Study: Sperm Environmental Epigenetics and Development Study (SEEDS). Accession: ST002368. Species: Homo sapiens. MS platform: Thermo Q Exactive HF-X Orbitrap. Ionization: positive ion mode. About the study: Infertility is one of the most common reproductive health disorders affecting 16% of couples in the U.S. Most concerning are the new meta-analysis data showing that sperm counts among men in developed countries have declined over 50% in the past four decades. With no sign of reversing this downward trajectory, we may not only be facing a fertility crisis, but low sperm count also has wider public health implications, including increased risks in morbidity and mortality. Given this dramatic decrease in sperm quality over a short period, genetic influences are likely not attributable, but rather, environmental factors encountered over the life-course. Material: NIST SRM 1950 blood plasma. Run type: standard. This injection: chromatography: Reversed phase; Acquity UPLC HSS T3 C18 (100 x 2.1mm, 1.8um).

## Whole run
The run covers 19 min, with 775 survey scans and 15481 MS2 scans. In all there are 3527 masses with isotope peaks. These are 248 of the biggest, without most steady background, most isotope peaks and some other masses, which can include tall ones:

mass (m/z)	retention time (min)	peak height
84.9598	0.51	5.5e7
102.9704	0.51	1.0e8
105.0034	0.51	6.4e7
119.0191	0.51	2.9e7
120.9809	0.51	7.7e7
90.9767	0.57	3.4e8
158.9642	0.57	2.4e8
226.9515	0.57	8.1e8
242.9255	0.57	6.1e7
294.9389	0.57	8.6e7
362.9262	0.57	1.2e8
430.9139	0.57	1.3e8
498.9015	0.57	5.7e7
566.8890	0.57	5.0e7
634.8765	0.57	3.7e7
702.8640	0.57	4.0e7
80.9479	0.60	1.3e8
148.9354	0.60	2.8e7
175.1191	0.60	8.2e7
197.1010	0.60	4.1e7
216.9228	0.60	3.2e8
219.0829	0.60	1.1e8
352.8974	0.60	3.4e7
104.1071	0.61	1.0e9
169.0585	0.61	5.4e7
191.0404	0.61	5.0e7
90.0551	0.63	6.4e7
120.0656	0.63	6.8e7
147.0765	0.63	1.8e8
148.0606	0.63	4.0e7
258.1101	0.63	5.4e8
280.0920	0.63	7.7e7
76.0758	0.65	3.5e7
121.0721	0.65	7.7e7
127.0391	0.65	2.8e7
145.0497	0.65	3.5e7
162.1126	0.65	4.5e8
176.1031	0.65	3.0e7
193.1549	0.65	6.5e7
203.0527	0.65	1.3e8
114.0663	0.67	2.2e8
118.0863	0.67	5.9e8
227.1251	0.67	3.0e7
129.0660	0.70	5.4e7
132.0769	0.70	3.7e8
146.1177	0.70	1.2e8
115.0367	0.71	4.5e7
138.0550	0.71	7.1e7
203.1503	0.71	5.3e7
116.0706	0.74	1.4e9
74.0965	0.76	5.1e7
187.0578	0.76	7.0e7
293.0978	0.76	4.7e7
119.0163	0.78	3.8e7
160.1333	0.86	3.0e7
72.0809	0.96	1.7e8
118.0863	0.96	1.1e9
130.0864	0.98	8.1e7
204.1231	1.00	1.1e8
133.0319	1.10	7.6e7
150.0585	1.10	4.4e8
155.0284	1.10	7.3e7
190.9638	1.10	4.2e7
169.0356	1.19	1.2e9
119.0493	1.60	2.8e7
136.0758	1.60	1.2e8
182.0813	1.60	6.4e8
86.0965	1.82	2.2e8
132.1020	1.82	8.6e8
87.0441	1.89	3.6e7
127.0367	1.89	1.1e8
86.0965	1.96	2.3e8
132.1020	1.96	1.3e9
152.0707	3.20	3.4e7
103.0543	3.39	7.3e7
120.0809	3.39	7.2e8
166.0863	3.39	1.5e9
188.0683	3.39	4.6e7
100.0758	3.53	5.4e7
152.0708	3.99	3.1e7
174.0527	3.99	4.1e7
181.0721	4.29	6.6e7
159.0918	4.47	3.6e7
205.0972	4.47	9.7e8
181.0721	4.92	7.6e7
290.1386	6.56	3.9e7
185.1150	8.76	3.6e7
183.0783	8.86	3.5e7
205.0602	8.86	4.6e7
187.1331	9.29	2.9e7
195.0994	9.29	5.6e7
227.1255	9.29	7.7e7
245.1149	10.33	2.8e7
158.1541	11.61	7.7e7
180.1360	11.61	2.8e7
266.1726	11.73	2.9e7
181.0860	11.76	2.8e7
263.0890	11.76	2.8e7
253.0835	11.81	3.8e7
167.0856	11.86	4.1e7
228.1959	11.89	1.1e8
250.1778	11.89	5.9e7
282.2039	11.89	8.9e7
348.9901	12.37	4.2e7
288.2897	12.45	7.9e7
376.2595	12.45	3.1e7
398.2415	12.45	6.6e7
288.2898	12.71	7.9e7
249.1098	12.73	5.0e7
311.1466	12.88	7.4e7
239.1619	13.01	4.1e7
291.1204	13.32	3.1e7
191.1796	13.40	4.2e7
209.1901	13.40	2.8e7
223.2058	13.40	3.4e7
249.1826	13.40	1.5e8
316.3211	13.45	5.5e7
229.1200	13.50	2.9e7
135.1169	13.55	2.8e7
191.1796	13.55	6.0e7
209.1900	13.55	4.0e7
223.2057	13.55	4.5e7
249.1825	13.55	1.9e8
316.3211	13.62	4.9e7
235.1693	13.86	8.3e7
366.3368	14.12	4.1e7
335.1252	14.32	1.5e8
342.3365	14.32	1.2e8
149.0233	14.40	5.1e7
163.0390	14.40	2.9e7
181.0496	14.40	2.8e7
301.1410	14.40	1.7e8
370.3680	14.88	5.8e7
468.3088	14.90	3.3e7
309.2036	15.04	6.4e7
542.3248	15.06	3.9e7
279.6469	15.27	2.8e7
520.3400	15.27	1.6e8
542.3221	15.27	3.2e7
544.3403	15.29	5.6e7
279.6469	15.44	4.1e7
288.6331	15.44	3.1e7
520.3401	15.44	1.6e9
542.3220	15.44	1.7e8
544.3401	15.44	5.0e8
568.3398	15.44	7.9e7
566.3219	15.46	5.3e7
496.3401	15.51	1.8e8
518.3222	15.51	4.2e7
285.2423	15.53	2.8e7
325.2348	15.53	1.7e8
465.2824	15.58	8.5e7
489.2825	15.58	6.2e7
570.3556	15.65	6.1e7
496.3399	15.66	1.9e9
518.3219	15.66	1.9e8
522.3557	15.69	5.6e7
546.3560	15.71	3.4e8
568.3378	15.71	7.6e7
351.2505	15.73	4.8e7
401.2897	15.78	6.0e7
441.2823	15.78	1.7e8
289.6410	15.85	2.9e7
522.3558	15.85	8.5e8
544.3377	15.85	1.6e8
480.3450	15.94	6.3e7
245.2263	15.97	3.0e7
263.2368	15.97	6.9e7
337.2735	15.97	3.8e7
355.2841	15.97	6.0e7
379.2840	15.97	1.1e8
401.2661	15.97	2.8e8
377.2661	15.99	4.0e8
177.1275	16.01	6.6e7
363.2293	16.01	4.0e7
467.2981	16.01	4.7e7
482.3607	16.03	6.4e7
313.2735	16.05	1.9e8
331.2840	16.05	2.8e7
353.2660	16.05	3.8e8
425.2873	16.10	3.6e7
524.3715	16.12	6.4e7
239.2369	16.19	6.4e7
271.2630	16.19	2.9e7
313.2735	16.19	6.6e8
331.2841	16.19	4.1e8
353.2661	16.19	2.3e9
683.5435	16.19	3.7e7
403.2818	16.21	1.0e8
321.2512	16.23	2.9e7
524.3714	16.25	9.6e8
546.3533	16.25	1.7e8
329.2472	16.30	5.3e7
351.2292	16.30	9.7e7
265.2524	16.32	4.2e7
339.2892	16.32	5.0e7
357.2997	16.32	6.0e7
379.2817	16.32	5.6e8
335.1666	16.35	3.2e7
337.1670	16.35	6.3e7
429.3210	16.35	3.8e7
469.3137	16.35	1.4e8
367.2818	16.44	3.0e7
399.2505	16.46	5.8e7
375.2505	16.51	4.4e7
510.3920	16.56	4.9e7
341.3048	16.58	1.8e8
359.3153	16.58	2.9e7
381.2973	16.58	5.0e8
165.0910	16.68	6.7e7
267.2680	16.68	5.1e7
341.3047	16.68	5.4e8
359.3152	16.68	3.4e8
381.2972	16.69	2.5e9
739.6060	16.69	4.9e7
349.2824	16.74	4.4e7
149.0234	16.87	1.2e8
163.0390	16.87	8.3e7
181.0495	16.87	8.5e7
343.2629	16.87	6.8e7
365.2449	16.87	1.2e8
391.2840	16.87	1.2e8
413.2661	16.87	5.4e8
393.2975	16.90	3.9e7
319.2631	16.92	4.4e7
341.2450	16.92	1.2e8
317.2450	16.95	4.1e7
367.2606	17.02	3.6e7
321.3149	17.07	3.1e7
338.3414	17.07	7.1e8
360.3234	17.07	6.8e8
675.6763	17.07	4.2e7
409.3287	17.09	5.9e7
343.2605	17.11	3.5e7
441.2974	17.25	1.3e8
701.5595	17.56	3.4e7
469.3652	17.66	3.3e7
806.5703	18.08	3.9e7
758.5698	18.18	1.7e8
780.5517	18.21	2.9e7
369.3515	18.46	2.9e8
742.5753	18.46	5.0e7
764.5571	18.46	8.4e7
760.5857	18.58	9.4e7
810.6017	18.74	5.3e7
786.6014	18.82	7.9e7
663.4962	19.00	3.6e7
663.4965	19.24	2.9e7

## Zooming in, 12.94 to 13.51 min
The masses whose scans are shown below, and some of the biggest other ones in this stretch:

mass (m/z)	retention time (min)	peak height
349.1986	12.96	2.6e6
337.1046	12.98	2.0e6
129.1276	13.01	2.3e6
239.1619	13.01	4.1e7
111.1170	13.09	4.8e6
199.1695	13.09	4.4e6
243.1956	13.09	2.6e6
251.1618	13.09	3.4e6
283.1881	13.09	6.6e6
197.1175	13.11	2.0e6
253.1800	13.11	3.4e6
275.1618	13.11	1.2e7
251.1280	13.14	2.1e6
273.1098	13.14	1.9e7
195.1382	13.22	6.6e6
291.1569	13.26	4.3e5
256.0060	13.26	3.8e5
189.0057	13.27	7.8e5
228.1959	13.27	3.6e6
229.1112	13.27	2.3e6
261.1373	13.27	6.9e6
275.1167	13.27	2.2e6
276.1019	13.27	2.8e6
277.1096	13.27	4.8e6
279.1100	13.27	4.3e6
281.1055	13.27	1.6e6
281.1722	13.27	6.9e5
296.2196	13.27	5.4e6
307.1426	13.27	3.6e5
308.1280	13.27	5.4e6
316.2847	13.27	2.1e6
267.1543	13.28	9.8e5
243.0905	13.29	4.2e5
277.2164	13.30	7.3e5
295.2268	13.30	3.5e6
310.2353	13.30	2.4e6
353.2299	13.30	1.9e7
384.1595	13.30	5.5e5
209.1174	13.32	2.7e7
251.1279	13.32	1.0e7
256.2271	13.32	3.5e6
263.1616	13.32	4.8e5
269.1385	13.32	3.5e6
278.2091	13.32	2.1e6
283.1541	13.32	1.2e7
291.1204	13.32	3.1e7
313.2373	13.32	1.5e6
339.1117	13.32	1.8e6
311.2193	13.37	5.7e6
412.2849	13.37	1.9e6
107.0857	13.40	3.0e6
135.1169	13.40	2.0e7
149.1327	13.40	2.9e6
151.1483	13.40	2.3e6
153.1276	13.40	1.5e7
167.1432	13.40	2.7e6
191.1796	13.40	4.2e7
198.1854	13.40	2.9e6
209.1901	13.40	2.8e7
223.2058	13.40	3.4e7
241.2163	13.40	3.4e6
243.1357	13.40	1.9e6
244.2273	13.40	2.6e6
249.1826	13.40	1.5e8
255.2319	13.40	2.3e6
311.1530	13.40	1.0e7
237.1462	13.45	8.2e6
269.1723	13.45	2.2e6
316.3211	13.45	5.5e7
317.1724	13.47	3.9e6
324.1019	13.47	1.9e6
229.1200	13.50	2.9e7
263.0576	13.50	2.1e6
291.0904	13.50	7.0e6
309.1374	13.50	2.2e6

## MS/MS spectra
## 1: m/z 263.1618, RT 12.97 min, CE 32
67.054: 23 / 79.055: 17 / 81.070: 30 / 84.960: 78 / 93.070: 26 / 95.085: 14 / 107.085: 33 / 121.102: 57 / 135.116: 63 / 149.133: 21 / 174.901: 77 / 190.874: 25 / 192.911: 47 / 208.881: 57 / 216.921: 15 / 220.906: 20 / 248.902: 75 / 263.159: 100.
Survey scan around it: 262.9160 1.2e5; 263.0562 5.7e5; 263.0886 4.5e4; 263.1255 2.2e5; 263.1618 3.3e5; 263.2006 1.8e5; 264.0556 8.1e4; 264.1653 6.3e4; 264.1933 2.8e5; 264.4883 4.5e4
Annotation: Reads as inorganic or metal-containing ion. A better scan would help confirm this. Estimated probability 0.78. The spectrum may be mixed.

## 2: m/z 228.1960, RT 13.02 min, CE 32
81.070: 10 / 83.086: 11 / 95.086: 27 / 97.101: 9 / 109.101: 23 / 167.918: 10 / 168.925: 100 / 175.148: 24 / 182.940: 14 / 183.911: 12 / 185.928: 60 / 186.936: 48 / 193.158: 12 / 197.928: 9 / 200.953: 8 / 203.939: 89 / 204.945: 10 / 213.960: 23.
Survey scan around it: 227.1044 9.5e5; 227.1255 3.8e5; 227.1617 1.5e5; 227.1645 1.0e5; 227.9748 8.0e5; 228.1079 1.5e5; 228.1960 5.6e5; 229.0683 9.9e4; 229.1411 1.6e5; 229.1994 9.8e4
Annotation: The ion is C13H26NO2+. Another ion of the same compound would help confirm this. Much of the strong signal is not assigned to this ion. The spectrum may be mixed.

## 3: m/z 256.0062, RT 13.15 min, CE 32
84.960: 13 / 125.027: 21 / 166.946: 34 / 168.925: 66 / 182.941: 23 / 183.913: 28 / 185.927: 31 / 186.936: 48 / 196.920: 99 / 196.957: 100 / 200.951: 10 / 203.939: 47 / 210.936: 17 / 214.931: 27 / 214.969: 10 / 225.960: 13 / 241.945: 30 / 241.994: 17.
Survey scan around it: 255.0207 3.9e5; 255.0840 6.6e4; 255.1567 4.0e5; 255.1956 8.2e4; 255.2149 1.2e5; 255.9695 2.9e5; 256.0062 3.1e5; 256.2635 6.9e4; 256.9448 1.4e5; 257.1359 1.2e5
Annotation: Reads as inorganic or metal-containing ion. Estimated probability 0.80. The spectrum may be mixed.

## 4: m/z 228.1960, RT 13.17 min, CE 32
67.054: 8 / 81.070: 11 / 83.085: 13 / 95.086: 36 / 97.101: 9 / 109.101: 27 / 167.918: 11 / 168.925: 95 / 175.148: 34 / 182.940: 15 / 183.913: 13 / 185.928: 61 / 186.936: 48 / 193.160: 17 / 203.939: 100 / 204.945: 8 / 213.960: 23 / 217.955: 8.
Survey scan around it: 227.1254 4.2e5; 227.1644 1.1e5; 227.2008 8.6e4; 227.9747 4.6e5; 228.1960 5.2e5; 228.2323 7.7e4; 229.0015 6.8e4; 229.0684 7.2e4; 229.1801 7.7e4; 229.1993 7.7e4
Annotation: The ion is C13H26NO2+. A better scan would help confirm this. Much of the strong signal is not assigned to this ion. The spectrum may be mixed.

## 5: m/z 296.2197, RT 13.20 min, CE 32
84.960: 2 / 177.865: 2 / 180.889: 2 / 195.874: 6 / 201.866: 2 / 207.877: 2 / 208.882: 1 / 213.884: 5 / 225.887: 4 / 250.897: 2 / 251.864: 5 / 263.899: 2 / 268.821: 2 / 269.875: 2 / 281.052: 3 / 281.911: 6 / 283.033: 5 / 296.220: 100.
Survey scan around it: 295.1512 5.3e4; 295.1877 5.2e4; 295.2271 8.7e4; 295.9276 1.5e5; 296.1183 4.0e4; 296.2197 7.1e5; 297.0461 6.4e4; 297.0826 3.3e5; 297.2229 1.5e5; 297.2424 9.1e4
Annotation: Reads as inorganic or metal-containing ion. Estimated probability 0.80.

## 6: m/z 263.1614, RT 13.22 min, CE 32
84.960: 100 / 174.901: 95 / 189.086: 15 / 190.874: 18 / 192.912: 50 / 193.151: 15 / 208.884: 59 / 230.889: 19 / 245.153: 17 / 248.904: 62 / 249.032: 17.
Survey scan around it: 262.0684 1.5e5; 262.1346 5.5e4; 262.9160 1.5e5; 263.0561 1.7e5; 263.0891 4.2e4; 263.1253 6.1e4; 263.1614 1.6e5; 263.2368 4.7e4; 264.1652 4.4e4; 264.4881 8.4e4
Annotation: Reads as inorganic or metal-containing ion. Estimated probability 0.80. The spectrum may be mixed.

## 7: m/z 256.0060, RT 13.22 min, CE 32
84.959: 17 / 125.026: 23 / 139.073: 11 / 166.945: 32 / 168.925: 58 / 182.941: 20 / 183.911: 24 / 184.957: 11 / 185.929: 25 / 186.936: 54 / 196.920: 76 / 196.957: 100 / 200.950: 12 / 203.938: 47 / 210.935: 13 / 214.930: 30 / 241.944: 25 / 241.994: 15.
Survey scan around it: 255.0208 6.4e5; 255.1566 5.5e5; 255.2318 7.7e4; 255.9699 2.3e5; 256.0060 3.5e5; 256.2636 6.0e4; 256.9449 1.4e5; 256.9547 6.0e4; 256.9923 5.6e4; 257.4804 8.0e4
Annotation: Reads as inorganic or metal-containing ion. Estimated probability 0.80.

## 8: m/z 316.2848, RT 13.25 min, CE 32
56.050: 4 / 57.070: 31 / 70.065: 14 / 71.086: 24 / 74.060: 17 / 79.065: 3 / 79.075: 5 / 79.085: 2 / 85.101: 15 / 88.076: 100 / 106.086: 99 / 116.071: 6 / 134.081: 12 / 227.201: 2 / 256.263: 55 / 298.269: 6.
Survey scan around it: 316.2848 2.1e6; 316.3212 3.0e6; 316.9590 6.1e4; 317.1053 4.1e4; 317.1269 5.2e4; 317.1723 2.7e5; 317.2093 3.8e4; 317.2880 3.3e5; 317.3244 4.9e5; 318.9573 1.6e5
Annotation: Ion C18H38NO3+, likely [M+H]+ of C18H37NO3; structure open. Estimated probability 0.70. The spectrum may be mixed.
Fragment ions: m/z 56.050 C3H6N+; m/z 57.070 C4H9+; m/z 70.065 C4H8N+; m/z 71.086 C5H11+; m/z 74.060 C3H8NO+; m/z 85.101 C6H13+; m/z 88.076 C4H10NO+; m/z 106.086 C4H12NO2+; m/z 116.071 C5H10NO2+; m/z 134.081 C5H12NO3+ loss of C13H26; m/z 256.263 C16H34NO+ loss of C2H4O2
Ranked candidates for C18H37NO3 [M+H]+: N,N-bis(2-hydroxyethyl)tetradecanamide, CCCCCCCCCCCCCC(=O)N(CCO)CCO: 25%; not listed: 75%

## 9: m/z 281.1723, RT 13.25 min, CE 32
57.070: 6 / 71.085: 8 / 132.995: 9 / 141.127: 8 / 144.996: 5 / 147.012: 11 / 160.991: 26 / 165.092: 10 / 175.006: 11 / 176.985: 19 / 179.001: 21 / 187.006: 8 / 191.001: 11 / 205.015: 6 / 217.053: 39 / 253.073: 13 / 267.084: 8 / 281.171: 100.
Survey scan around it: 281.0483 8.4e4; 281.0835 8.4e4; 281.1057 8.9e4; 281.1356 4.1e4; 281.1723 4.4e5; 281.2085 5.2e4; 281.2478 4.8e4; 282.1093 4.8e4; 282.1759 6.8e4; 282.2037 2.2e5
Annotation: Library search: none. No confident formula. By mass alone: 71.085 C5H11+, 57.070 C4H9+.

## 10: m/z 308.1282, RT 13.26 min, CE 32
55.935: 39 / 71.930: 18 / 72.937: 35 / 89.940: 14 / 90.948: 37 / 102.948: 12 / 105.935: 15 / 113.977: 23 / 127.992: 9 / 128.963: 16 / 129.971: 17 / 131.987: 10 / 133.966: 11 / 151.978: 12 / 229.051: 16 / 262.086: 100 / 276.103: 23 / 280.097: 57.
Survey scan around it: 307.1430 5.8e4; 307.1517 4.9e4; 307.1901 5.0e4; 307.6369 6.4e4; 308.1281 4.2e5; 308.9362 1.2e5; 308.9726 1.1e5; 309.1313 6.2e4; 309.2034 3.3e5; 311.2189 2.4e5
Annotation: Likely iron adduct ion: FeC12H28O5+. Estimated probability 0.92.

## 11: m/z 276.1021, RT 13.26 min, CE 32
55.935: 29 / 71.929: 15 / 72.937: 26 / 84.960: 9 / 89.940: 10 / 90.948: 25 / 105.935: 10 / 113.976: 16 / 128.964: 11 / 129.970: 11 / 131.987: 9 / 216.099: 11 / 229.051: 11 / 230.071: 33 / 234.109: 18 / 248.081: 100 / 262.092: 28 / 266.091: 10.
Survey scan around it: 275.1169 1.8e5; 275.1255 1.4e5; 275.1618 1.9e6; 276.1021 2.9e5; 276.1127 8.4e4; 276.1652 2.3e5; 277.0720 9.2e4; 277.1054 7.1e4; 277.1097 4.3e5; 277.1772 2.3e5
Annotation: Likely iron adduct ion: FeC11H24O4+. Estimated probability 0.91. The spectrum may be mixed.

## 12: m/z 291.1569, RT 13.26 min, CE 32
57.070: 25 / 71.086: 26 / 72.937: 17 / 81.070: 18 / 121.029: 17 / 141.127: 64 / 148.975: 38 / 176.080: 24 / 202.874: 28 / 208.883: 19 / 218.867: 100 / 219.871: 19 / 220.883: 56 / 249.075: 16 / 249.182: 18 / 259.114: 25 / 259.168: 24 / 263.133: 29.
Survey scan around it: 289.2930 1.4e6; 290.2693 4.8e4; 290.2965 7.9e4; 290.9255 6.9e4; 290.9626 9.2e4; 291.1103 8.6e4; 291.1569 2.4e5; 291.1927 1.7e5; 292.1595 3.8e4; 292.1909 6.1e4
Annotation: Reads as inorganic or metal-containing ion. A better scan would help confirm this. Estimated probability 0.78. The spectrum may be mixed.

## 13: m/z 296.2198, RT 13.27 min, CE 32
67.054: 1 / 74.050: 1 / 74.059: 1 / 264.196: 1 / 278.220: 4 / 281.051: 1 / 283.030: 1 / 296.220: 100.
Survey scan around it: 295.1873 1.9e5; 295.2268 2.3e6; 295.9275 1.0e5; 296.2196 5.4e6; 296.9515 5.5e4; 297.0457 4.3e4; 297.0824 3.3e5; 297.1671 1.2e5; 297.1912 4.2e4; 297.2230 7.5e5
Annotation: Reads as inorganic or metal-containing ion. A better scan would help confirm this. Estimated probability 0.78.

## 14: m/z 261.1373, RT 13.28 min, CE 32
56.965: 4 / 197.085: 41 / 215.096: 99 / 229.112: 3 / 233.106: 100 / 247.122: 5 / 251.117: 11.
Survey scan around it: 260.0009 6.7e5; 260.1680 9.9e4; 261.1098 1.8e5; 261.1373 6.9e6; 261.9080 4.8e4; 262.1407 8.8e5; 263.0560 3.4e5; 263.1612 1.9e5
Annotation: Reads as metal adduct ion. Estimated probability 0.74.

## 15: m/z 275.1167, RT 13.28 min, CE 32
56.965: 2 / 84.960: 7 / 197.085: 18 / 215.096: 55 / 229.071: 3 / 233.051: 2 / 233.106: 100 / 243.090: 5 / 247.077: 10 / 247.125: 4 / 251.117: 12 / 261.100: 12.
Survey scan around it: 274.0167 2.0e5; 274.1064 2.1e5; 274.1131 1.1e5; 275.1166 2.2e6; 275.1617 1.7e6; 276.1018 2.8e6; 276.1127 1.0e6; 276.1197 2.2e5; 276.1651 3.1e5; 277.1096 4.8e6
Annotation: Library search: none. No confident formula. Neutral losses: C2H2O to 233.106, C2H4O2 to 215.096.

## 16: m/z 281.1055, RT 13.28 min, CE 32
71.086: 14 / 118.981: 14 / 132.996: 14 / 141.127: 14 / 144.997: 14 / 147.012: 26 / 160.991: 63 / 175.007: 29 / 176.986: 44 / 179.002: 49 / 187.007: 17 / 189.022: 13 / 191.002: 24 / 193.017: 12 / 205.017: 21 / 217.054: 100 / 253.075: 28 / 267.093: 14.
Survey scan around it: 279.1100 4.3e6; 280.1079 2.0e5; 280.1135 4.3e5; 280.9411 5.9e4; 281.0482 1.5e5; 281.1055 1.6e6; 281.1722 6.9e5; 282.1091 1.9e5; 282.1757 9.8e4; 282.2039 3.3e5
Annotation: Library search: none. Tentative formulas, best first: C11H21O6S+ 0.26. Neutral losses: C2H4 to 253.075. By mass alone: 71.086 C5H11+.

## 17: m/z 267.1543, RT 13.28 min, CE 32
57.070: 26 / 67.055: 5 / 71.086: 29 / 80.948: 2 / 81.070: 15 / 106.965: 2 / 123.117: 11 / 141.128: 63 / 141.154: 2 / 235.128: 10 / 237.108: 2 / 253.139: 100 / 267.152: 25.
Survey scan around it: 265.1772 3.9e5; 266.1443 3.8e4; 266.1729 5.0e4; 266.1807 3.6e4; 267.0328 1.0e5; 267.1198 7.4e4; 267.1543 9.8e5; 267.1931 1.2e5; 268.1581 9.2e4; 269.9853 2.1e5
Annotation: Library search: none. Tentative formulas, best first: C10H23N2O6+ 0.41. Neutral losses: CH4O to 235.128. By mass alone: 141.128 C9H17O+, 123.117 C9H15+, 81.070 C6H9+, 71.086 C5H11+, 67.055 C5H7+, 57.070 C4H9+.

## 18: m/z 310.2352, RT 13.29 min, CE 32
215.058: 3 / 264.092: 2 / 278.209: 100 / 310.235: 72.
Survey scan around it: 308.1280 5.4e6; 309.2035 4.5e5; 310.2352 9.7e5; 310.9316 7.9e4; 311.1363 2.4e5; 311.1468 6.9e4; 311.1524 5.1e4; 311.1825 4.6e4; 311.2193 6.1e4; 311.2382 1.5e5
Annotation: Tentatively Lauryl diethanolamide, CCCCCCCCCCCC(=O)N(CCO)CCO or a related isomer (C16H33NO3, [M+Na]+). Another ion of the same compound would help confirm this. Estimated probability 0.58.
Fragment ions: m/z 278.209 C15H29NNaO2+ loss of CH4O; m/z 310.235 C16H33NNaO3+ precursor

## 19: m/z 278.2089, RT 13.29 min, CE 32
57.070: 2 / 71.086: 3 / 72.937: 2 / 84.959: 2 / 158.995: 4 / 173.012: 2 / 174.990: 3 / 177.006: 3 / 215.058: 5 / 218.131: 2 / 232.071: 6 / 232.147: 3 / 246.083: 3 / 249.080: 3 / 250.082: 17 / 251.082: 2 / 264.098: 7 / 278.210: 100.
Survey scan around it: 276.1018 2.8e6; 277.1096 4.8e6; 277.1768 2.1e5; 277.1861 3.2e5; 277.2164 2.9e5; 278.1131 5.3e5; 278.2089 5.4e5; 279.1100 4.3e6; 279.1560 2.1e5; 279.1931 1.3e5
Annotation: Appears at about the same time as scan 18, whose fragments include this mass, so it may be a piece broken off in the ion source. Without that clue: The ion is C15H29NNaO2+. Another ion of the same compound would help confirm this. The spectrum may be mixed.

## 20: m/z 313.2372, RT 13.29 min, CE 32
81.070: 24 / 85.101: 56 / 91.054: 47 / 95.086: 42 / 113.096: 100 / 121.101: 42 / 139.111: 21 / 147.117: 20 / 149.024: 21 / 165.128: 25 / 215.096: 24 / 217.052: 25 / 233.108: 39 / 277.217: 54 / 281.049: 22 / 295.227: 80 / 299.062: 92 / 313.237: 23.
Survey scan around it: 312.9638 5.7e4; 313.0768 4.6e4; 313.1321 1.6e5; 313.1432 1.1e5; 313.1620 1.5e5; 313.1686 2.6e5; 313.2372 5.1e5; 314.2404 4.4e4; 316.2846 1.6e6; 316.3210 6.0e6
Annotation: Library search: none. No confident formula. Neutral losses: H2O to 295.227, 2 H2O to 277.217. By mass alone: 165.128 C11H17O+, 121.101 C9H13+, 113.096 C7H13O+, 95.086 C7H11+, 91.054 C7H7+, 85.101 C6H13+, 81.070 C6H9+. The spectrum may be mixed.

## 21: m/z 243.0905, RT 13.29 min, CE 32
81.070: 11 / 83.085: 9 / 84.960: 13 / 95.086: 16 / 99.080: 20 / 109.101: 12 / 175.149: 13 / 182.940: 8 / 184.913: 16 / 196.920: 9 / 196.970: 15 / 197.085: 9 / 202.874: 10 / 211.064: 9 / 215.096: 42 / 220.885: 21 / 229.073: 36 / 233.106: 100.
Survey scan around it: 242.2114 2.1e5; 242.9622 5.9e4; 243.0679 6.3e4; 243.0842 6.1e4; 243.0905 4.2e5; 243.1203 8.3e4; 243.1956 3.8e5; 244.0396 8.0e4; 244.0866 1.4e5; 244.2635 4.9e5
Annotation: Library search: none. No confident formula. Neutral losses: CO to 215.096. By mass alone: 109.101 C8H13+, 99.080 C6H11O+, 95.086 C7H11+, 83.085 C6H11+, 81.070 C6H9+. The spectrum may be mixed.

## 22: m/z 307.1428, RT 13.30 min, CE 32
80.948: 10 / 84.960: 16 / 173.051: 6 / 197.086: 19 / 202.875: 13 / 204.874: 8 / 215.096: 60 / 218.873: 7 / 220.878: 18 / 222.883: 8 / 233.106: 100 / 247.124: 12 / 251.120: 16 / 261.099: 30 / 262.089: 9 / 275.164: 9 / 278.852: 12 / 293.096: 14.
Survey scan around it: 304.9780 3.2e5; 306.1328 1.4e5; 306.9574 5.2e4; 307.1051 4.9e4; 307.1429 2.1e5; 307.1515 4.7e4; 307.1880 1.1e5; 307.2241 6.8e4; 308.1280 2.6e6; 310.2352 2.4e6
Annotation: Likely iron adduct ion: FeC10H27N4O3+. Estimated probability 0.74. The spectrum may be mixed.

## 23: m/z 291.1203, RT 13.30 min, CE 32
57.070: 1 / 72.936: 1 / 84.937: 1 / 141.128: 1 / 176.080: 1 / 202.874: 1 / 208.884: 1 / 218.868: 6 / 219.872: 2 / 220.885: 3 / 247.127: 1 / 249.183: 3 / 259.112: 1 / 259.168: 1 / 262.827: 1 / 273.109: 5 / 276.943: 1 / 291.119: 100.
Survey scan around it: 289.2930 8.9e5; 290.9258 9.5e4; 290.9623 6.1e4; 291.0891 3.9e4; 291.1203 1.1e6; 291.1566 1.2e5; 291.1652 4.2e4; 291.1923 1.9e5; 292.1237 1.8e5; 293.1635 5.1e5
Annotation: Ion formula probably C14H20NaO5+. Another ion of the same compound would help confirm this.

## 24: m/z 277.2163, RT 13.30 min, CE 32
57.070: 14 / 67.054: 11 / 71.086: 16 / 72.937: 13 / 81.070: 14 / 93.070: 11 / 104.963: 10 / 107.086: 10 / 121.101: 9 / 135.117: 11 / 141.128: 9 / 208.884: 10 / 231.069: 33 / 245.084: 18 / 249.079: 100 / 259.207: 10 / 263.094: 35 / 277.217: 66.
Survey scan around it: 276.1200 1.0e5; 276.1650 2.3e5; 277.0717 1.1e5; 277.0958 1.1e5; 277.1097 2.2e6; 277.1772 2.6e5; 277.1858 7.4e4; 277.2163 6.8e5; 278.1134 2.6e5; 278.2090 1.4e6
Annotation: The ion is C18H29O2+. Much of the strong signal is not assigned to this ion. The spectrum may be mixed.

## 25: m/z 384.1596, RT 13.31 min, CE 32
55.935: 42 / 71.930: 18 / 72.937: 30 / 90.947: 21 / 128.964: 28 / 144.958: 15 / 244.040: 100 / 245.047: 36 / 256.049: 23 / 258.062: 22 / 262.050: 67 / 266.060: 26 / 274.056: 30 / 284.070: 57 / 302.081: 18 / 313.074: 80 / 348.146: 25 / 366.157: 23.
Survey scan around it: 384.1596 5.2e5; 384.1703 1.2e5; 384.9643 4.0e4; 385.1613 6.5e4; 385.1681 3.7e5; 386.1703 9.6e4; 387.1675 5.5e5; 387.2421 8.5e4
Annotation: Likely iron adduct ion: FeC18H32O5+. Estimated probability 0.64.

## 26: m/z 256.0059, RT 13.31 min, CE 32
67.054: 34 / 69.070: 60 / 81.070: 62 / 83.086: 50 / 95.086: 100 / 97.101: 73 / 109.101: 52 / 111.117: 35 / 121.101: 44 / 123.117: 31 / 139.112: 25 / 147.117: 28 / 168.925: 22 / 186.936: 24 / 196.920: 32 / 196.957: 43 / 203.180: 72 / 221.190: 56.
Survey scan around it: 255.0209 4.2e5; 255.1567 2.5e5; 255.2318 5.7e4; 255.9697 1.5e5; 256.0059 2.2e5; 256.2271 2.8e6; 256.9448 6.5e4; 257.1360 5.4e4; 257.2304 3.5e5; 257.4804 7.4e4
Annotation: Reads as inorganic or metal-containing ion. A better scan would help confirm this. Estimated probability 0.78. The spectrum may be mixed.

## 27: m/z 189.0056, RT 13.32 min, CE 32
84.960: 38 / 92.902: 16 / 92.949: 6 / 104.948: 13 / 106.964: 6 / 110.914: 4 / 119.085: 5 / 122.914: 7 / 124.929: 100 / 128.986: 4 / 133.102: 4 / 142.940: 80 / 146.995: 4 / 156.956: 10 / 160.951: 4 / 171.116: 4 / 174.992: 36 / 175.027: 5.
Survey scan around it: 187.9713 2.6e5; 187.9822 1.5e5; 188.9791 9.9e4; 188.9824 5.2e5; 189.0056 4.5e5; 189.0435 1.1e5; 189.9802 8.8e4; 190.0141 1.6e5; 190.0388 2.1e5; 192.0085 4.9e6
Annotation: Reads as inorganic or metal-containing ion. Estimated probability 0.65. The spectrum may be mixed.

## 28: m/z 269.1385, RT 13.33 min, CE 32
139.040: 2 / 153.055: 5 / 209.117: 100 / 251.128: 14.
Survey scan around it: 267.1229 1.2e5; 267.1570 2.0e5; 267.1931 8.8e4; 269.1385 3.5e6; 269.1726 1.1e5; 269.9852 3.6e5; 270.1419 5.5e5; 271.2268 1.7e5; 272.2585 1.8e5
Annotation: [M+H]+ of C14H20O5; best candidate, uncertain: CCCCCc1oc(CCC(=O)O)c(C(=O)O)c1C. Estimated probability 0.63.
Fragment ions: m/z 153.055 C8H9O3+ loss of C6H12O2; m/z 209.117 C12H17O3+ loss of C2H4O2; m/z 251.128 C14H19O4+ loss of H2O
Ranked candidates for C14H20O5 [M+H]+: CCCCCc1oc(CCC(=O)O)c(C(=O)O)c1C: 63%; not listed: 37%

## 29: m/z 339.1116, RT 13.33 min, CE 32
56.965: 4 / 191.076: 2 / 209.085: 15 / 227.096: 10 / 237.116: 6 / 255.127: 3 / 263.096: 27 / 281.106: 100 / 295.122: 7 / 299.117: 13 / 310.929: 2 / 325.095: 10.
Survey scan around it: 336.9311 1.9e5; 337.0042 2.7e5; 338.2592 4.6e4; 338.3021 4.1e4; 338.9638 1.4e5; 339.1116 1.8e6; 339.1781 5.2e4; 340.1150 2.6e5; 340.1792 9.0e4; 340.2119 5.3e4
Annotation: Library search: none. Tentative formulas, best first: C13H23O8S+ 0.12.

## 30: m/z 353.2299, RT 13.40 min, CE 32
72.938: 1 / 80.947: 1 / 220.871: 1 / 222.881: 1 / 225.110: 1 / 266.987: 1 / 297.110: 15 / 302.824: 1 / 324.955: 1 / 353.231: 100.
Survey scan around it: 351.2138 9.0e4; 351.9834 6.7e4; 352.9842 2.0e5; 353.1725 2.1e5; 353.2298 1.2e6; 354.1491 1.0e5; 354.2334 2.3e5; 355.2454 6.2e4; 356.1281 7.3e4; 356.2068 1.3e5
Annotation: Ion formula probably C18H34NaO5+. A better scan would help confirm this.

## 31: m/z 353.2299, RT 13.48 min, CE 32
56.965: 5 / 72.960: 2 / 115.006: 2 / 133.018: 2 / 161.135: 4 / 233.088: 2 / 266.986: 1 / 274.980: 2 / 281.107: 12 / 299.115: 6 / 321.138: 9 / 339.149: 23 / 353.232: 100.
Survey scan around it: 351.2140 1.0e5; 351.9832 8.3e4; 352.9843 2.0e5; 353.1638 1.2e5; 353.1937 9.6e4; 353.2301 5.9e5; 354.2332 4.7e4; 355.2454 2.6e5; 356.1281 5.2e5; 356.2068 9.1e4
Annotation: Ion formula probably C18H34NaO5+. A better scan would help confirm this.

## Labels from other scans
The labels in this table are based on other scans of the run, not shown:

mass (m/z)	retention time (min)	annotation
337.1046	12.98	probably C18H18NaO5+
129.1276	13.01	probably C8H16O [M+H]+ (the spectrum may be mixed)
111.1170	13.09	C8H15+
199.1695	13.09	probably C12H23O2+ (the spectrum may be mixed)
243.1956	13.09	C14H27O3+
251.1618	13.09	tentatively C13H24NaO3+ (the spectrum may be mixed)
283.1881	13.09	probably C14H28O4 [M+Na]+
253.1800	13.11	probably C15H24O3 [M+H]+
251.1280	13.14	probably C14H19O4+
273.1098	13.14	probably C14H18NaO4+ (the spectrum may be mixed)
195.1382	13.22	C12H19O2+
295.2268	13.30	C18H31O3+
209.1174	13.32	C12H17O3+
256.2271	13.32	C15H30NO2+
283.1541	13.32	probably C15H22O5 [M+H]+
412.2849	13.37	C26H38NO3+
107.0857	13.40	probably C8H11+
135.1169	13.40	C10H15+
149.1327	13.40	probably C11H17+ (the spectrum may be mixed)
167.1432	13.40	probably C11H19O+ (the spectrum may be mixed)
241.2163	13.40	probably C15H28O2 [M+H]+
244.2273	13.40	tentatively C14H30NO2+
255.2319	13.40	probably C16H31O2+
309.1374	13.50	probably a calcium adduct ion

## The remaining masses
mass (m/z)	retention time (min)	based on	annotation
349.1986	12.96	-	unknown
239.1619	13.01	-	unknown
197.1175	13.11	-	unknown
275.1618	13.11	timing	probably [M+Na]+ of the molecule that gives 253.1800 (C15H24O3)
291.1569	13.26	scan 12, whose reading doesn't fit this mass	unknown
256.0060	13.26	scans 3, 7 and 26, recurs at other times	probably an inorganic or metal-containing ion (perhaps background, or a peak's tail)
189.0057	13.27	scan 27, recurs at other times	probably an inorganic or metal-containing ion (perhaps background, or a peak's tail)
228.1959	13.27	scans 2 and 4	probably C13H26NO2+ (the spectrum may be mixed)
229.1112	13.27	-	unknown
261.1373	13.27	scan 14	probably a metal adduct ion
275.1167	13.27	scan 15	unknown
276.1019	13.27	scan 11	probably an iron adduct ion
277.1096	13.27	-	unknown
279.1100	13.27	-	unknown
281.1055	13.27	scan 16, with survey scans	probably an isotope peak of 279.1100
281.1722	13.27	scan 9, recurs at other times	unknown (perhaps background, or a peak's tail)
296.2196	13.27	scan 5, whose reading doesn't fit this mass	unknown
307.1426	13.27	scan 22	probably an iron adduct ion
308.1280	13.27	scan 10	probably an iron adduct ion
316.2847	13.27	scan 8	probably C18H37NO3 [M+H]+ (the spectrum may be mixed)
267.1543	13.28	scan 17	unknown
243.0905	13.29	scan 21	unknown
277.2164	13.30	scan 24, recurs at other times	probably C18H29O2+ (the spectrum may be mixed) (perhaps background, or a peak's tail)
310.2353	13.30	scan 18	tentatively Lauryl diethanolamide or an isomer, C16H33NO3 [M+Na]+, usually a lab contaminant
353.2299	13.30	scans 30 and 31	tentatively C18H34NaO5+
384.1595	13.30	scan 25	probably an iron adduct ion
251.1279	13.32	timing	probably [M+H-H2O]+ of the molecule that gives 269.1385 (tentatively CCCCCc1oc(CCC(=O)O)c(C(=O)O)c1C)
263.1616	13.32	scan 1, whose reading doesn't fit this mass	unknown
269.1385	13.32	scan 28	tentatively CCCCCc1oc(CCC(=O)O)c(C(=O)O)c1C, C14H20O5 [M+H]+
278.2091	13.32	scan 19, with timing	C15H29NNaO2+, probably an in-source fragment of the molecule that gives 310.2353 (tentatively Lauryl diethanolamide or an isomer), usually a lab contaminant
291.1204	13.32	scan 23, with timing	probably [M+Na]+ of the molecule that gives 269.1385 (tentatively CCCCCc1oc(CCC(=O)O)c(C(=O)O)c1C)
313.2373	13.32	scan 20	unknown
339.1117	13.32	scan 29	unknown
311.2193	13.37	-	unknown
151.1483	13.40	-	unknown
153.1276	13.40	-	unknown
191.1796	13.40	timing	probably [M+H-2H2O]+ of the molecule that gives 244.2273 (tentatively C14H26O2)
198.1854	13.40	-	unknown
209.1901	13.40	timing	probably [M+H-H2O]+ of the molecule that gives 244.2273 (tentatively C14H26O2)
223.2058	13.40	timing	probably [M+H-H2O]+ of the molecule that gives 241.2163 (C15H28O2)
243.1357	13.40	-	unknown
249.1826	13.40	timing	probably [M+Na]+ of the molecule that gives 244.2273 (tentatively C14H26O2)
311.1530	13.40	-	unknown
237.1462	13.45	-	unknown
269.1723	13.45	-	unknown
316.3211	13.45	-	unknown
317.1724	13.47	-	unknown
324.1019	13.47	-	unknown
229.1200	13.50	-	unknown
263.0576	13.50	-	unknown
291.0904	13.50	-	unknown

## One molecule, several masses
- At 13.11 min, 2 masses probably come from one molecule, C15H24O3: 253.1800 [M+H]+ and 275.1618 [M+Na]+.
- At 13.30 min, 2 masses probably come from one molecule, tentatively Lauryl diethanolamide or an isomer (C16H33NO3), usually a lab contaminant: 310.2353 [M+Na]+ and 278.2091 fragment.
- At 13.32 min, 3 masses probably come from one molecule, tentatively CCCCCc1oc(CCC(=O)O)c(C(=O)O)c1C (C14H20O5): 269.1385 [M+H]+, 291.1204 [M+Na]+ and 251.1279 [M+H-H2O]+.
- At 13.40 min, 2 masses probably come from one molecule, C15H28O2: 241.2163 [M+H]+ and 223.2058 [M+H-H2O]+.
- At 13.40 min, 4 masses probably come from one molecule, C14H26O2: 244.2273 [M+NH4]+, 249.1826 [M+Na]+, 209.1901 [M+H-H2O]+ and 191.1796 [M+H-2H2O]+.